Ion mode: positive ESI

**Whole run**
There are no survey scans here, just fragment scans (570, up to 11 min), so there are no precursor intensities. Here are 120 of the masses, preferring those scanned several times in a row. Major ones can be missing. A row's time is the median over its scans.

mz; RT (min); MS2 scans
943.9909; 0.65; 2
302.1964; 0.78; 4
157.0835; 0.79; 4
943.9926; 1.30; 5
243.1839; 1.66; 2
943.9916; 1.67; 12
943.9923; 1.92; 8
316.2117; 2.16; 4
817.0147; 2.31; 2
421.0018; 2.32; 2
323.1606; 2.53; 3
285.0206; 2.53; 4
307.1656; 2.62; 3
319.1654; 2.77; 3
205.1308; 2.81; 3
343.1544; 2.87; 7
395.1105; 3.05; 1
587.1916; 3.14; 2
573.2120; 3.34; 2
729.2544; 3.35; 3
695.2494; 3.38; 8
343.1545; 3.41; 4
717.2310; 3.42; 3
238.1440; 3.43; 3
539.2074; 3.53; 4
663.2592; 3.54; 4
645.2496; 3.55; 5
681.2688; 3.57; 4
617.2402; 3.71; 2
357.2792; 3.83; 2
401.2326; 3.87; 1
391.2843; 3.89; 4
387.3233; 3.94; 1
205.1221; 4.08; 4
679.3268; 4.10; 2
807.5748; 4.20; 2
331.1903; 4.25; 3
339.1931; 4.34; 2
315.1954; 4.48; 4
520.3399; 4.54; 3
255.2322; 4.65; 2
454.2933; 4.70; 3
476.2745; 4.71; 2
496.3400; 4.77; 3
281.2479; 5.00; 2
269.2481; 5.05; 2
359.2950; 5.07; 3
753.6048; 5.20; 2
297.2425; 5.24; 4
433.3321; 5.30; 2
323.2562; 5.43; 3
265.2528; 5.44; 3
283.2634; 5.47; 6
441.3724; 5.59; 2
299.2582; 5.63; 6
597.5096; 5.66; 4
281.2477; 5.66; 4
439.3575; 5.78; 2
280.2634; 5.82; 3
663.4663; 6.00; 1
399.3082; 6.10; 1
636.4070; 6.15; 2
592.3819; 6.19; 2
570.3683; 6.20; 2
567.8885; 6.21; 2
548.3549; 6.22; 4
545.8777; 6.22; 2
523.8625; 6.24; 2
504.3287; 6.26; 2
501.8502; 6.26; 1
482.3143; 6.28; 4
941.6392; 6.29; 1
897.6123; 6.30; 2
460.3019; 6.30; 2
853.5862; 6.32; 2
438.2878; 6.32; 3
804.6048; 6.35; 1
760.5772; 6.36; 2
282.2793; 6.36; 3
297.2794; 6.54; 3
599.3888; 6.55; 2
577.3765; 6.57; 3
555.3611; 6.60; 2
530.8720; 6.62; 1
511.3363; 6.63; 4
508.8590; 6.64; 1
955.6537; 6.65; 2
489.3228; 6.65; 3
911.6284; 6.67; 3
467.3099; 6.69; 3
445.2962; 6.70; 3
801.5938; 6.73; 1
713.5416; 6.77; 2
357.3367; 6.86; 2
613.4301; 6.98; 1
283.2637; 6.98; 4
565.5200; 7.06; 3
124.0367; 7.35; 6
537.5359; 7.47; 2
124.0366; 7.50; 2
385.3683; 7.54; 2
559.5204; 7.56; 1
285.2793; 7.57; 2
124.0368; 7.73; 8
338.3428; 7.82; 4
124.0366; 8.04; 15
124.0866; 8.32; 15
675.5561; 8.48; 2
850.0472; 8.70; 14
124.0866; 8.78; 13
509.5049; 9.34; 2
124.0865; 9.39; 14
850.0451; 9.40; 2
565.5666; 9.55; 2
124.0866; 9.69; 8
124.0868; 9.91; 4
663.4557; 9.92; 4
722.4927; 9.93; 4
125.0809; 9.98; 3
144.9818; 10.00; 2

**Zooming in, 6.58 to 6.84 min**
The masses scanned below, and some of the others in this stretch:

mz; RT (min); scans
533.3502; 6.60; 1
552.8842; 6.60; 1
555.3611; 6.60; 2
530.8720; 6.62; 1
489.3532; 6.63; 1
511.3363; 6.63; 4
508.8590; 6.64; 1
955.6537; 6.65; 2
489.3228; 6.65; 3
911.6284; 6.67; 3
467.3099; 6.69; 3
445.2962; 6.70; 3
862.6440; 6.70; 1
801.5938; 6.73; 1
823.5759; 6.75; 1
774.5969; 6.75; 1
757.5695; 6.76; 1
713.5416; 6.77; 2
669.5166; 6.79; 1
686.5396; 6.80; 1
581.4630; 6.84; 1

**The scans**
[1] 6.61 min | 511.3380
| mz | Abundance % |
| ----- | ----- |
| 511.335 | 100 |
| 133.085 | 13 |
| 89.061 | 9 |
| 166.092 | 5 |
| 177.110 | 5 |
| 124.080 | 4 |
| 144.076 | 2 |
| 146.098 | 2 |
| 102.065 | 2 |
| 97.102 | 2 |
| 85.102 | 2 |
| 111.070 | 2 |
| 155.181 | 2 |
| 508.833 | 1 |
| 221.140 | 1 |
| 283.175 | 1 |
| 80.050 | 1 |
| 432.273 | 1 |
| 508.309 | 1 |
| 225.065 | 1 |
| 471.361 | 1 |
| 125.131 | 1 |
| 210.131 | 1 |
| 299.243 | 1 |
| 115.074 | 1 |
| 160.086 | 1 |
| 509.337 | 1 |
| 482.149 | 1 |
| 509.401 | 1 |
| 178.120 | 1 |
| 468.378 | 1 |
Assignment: Fragments with one fitting formula: 102.065 C3H8N3O+, 89.061 C4H9O2+, 85.102 C6H13+, 80.050 C5H6N+. No confident formula. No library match.

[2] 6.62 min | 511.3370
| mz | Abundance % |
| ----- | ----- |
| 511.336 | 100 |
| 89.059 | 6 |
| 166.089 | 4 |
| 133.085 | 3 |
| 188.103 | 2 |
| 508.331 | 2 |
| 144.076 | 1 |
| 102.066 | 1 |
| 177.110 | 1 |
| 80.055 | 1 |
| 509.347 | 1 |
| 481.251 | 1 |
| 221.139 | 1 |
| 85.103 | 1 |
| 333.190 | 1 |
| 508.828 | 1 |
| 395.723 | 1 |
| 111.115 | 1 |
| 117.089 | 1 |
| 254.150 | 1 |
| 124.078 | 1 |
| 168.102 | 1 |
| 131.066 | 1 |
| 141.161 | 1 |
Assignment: Fragments with one fitting formula: 144.076 C5H10N3O2+, 102.066 C3H8N3O+, 89.059 C4H9O2+. No confident formula. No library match.

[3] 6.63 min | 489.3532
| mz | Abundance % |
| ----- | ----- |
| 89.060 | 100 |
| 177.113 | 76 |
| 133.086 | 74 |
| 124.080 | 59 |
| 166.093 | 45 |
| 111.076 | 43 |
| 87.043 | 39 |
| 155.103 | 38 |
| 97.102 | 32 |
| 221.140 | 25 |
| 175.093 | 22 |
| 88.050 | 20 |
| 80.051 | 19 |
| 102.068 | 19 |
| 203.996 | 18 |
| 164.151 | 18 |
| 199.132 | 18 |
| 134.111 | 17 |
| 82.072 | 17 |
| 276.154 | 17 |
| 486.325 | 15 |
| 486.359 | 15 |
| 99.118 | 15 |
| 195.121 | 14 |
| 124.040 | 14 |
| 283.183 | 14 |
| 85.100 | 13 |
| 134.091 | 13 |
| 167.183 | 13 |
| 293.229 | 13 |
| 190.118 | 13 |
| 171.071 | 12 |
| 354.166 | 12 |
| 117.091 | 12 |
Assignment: Fragments with one fitting formula: 124.040 C6H6NO2+, 97.102 C7H13+, 89.060 C4H9O2+, 85.100 C6H13+. No confident formula. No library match.

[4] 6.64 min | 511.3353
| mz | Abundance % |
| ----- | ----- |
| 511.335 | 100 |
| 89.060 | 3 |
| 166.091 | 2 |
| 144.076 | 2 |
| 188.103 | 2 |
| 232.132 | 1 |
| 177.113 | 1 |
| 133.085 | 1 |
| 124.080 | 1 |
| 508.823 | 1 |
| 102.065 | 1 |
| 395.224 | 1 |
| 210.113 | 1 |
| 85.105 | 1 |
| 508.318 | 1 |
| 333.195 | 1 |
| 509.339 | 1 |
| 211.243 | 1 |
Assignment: Fragments with one fitting formula: 102.065 C3H8N3O+, 89.060 C4H9O2+. No confident formula. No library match.

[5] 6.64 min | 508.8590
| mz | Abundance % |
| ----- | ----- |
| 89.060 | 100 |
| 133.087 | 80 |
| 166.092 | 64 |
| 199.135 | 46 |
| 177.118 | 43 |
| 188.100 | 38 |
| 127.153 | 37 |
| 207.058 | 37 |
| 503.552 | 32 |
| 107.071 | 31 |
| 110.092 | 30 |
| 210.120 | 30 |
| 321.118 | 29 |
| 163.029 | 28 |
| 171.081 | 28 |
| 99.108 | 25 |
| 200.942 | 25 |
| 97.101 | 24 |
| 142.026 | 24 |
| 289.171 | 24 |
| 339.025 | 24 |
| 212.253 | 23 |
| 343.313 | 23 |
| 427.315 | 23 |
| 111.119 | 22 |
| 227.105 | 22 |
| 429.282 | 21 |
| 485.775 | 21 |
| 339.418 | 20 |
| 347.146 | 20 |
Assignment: Fragments with one fitting formula: 133.087 C6H13O3+, 107.071 C4H11O3+, 97.101 C7H13+, 89.060 C4H9O2+. No confident formula. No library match.

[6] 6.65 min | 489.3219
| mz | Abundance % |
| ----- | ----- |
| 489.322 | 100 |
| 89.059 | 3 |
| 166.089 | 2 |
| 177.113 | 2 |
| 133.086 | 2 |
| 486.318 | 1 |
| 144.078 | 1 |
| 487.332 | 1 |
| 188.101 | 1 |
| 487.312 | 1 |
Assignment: Fragments with one fitting formula: 133.086 C6H13O3+, 89.059 C4H9O2+. No confident formula. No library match.

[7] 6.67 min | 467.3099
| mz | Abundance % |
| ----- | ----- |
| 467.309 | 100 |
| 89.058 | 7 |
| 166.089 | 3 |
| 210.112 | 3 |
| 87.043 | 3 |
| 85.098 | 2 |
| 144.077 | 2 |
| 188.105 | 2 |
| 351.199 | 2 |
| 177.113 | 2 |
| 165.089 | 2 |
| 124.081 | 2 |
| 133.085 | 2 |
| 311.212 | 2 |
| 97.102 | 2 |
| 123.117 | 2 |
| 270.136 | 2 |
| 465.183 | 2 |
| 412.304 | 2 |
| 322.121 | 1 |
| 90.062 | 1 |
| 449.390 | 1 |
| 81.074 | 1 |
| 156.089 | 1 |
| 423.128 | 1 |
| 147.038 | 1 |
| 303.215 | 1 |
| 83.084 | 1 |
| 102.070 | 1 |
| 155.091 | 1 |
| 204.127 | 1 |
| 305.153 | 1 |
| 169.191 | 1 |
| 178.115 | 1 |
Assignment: Fragments with one fitting formula: 123.117 C9H15+, 97.102 C7H13+, 87.043 C4H7O2+. No confident formula. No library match.

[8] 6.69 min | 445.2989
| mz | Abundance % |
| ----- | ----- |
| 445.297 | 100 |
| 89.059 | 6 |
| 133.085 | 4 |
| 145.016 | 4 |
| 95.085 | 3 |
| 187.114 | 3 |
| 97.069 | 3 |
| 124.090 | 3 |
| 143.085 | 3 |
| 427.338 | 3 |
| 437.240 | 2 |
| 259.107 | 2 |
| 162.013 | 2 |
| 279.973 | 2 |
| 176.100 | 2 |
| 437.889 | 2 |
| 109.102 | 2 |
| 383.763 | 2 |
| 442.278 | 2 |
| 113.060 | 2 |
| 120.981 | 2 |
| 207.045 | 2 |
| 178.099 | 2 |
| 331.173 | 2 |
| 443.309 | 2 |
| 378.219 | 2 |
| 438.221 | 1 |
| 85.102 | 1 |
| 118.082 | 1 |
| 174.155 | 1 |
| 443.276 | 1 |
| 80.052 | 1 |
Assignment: Fragments with one fitting formula: 143.085 C11H11+, 113.060 C6H9O2+, 109.102 C8H13+, 95.085 C7H11+, 89.059 C4H9O2+, 85.102 C6H13+. No confident formula. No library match.

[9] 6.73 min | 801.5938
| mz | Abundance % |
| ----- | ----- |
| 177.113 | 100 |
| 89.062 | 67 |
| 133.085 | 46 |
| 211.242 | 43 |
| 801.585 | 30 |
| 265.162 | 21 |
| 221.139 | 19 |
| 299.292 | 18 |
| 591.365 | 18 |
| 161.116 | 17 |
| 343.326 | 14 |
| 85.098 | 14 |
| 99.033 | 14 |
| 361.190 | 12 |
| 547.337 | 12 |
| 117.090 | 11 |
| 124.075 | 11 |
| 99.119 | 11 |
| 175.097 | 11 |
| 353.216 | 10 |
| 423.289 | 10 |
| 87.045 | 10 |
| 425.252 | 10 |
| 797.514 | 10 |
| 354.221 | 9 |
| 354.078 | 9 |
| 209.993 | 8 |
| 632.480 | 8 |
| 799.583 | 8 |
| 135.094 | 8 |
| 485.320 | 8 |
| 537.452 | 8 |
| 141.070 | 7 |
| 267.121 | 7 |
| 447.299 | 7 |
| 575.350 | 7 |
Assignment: Ion formula probably C41H85O14+.
Fragment ions:
  425.252 C23H37O7+
  423.289 C28H39O3+
  353.216 C16H33O8+
  299.292 C19H39O2+
  267.121 C14H19O5+
  265.162 C12H25O6+
  221.139 C10H21O5+
  211.242 C15H31+
  177.113 C8H17O4+
  175.097 C8H15O4+
  141.070 C11H9+
  117.090 C6H13O2+
  87.045 C4H7O2+
Chance of each structure for C41H84O14 [M+H]+:
  CCCCCCCCCCCCCCCOCCOCCOCCOCCOCCOCCOCCOCCOCCOCCOCCOCCOCCO 34%
  none of these 66%

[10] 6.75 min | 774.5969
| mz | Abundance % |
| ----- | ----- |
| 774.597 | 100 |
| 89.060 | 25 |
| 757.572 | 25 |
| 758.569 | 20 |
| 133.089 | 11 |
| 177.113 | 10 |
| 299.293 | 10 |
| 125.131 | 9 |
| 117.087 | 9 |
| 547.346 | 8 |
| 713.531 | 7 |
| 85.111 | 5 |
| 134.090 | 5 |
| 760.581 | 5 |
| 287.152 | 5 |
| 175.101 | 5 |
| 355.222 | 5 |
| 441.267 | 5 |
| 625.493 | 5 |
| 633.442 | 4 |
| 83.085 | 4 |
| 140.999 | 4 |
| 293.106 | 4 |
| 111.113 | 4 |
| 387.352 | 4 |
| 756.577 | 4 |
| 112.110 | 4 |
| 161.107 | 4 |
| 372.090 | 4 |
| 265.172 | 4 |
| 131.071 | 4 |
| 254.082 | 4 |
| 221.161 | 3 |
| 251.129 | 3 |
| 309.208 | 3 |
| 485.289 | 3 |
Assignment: Ion formula probably C39H84NO13+. This scan alone may not settle the call.

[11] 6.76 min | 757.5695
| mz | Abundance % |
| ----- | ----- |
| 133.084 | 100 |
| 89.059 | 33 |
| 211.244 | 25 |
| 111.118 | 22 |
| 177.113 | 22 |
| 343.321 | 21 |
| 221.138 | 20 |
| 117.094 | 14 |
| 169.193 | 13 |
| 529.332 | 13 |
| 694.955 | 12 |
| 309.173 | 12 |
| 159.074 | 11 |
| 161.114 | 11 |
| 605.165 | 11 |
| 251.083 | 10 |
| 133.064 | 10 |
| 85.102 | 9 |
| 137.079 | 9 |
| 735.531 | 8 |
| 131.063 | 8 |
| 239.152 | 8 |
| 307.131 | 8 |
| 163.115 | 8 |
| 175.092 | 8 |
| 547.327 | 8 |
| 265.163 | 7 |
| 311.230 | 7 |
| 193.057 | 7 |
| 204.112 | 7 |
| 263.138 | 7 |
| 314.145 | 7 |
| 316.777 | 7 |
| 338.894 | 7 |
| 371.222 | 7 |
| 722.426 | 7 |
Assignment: Ion formula probably C39H81O13+. This scan alone may not settle the call.

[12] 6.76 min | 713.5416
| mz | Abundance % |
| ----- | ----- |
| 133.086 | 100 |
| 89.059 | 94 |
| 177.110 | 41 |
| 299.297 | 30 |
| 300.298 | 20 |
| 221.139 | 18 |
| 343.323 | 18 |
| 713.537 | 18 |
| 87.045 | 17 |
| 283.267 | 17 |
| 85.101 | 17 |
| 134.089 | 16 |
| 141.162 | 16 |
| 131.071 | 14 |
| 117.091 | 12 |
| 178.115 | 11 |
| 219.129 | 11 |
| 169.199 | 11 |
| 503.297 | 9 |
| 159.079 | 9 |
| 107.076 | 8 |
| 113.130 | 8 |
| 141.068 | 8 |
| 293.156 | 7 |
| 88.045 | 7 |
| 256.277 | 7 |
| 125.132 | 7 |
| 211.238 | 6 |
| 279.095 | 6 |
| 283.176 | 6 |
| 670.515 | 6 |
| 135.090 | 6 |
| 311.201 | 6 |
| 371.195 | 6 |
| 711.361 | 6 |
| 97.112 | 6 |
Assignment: Ion formula probably C37H77O12+. This scan alone may not settle the call.
Fragment ions:
  713.537 C37H77O12+ (precursor)
  311.201 C21H27O2+
  283.176 C12H27O7+
  221.139 C10H21O5+
  133.086 C6H13O3+
  131.071 C6H11O3+
  125.132 C9H17+
  117.091 C6H13O2+
  89.059 C4H9O2+
  85.101 C6H13+
Chance of each structure for C37H76O12 [M+H]+:
  CCCCCCCCCCCCCCCOCCOCCOCCOCCOCCOCCOCCOCCOCCOCCOCCO 17%
  none of these 83%

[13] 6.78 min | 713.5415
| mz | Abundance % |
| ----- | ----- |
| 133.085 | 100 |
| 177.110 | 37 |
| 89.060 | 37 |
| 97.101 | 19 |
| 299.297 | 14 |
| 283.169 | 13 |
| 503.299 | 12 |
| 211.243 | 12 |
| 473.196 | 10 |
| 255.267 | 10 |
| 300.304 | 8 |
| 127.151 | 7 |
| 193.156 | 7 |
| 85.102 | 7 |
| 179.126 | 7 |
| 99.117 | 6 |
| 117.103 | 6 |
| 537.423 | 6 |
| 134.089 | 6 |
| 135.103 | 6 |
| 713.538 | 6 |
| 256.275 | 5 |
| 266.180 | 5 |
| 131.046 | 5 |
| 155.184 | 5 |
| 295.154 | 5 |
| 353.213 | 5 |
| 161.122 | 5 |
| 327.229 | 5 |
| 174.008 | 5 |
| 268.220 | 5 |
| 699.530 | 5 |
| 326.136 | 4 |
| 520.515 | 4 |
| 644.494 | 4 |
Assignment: Ion C37H77O12+, likely [M+H]+ of C37H76O12; structure open. Likely class: Organooxygen compounds.
Fragment ions:
  713.538 C37H77O12+ (precursor)
  353.213 C23H29O3+
  295.154 C16H23O5+
  283.169 C19H23O2+
  255.267 C17H35O+
  211.243 C15H31+
  133.085 C6H13O3+
  99.117 C7H15+
  97.101 C7H13+
  89.060 C4H9O2+
Chance of each structure for C37H76O12 [M+H]+:
  CCCCCCCCCCCCCCCOCCOCCOCCOCCOCCOCCOCCOCCOCCOCCOCCO 34%
  none of these 66%

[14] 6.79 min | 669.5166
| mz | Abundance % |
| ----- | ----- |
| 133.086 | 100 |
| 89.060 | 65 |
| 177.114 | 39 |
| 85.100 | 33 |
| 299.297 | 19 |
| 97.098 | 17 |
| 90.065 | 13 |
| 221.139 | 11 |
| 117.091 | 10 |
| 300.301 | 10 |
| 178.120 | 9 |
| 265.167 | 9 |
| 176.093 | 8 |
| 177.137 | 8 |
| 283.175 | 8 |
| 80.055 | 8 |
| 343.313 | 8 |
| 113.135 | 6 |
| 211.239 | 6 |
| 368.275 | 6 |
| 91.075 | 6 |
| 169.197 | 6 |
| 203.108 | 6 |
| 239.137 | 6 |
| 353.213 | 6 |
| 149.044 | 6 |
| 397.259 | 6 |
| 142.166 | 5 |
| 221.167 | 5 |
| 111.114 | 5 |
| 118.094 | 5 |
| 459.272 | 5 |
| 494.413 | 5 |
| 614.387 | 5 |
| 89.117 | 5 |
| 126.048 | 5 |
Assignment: Ion formula probably C35H73O11+. Another ion of the same compound would help confirm this.
Fragment ions:
  283.175 C12H27O7+
  221.139 C10H21O5+
  149.044 C5H9O5+
  133.086 C6H13O3+
  117.091 C6H13O2+
  91.075 C4H11O2+
  89.060 C4H9O2+
  85.100 C6H13+

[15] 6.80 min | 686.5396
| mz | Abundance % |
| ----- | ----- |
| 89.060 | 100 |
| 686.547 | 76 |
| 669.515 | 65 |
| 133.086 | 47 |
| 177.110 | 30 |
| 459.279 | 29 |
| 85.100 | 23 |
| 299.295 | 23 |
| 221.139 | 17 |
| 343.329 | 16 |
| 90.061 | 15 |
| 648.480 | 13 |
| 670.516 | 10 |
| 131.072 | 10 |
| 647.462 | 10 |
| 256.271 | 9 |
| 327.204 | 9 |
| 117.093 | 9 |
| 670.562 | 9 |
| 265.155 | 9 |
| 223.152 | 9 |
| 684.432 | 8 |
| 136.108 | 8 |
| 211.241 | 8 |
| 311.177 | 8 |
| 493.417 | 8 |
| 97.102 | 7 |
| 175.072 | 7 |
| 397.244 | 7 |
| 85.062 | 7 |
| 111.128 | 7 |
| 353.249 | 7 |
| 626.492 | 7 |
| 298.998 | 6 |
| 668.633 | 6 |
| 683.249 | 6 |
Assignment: Losses from the precursor: NH3 to 669.515. Fragments with one fitting formula: 97.102 C7H13+, 89.060 C4H9O2+. No confident formula. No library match.

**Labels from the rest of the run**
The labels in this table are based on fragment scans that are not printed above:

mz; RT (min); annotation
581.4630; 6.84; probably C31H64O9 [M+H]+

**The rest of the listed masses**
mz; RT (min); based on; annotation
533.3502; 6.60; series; likely a PEG-type polymer or detergent, one of a series with steps of C2H4O
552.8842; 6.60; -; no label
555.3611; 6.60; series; likely a PEG-type polymer or detergent, one of a series with steps of C2H4O
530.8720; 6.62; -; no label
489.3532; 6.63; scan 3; no label
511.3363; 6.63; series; likely a PEG-type polymer or detergent, one of a series with steps of C2H4O
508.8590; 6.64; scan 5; no label
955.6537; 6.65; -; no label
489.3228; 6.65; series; likely a PEG-type polymer or detergent, one of a series with steps of C2H4O
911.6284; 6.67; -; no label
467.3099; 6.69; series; likely a PEG-type polymer or detergent, one of a series with steps of C2H4O
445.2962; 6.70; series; likely a PEG-type polymer or detergent, one of a series with steps of C2H4O
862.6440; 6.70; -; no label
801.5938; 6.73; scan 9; tentatively C41H85O14+
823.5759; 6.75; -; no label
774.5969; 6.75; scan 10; tentatively C39H84NO13+
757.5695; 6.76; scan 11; tentatively C39H81O13+
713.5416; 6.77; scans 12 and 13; probably C37H76O12 [M+H]+
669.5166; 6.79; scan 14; tentatively C35H73O11+
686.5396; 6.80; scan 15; no label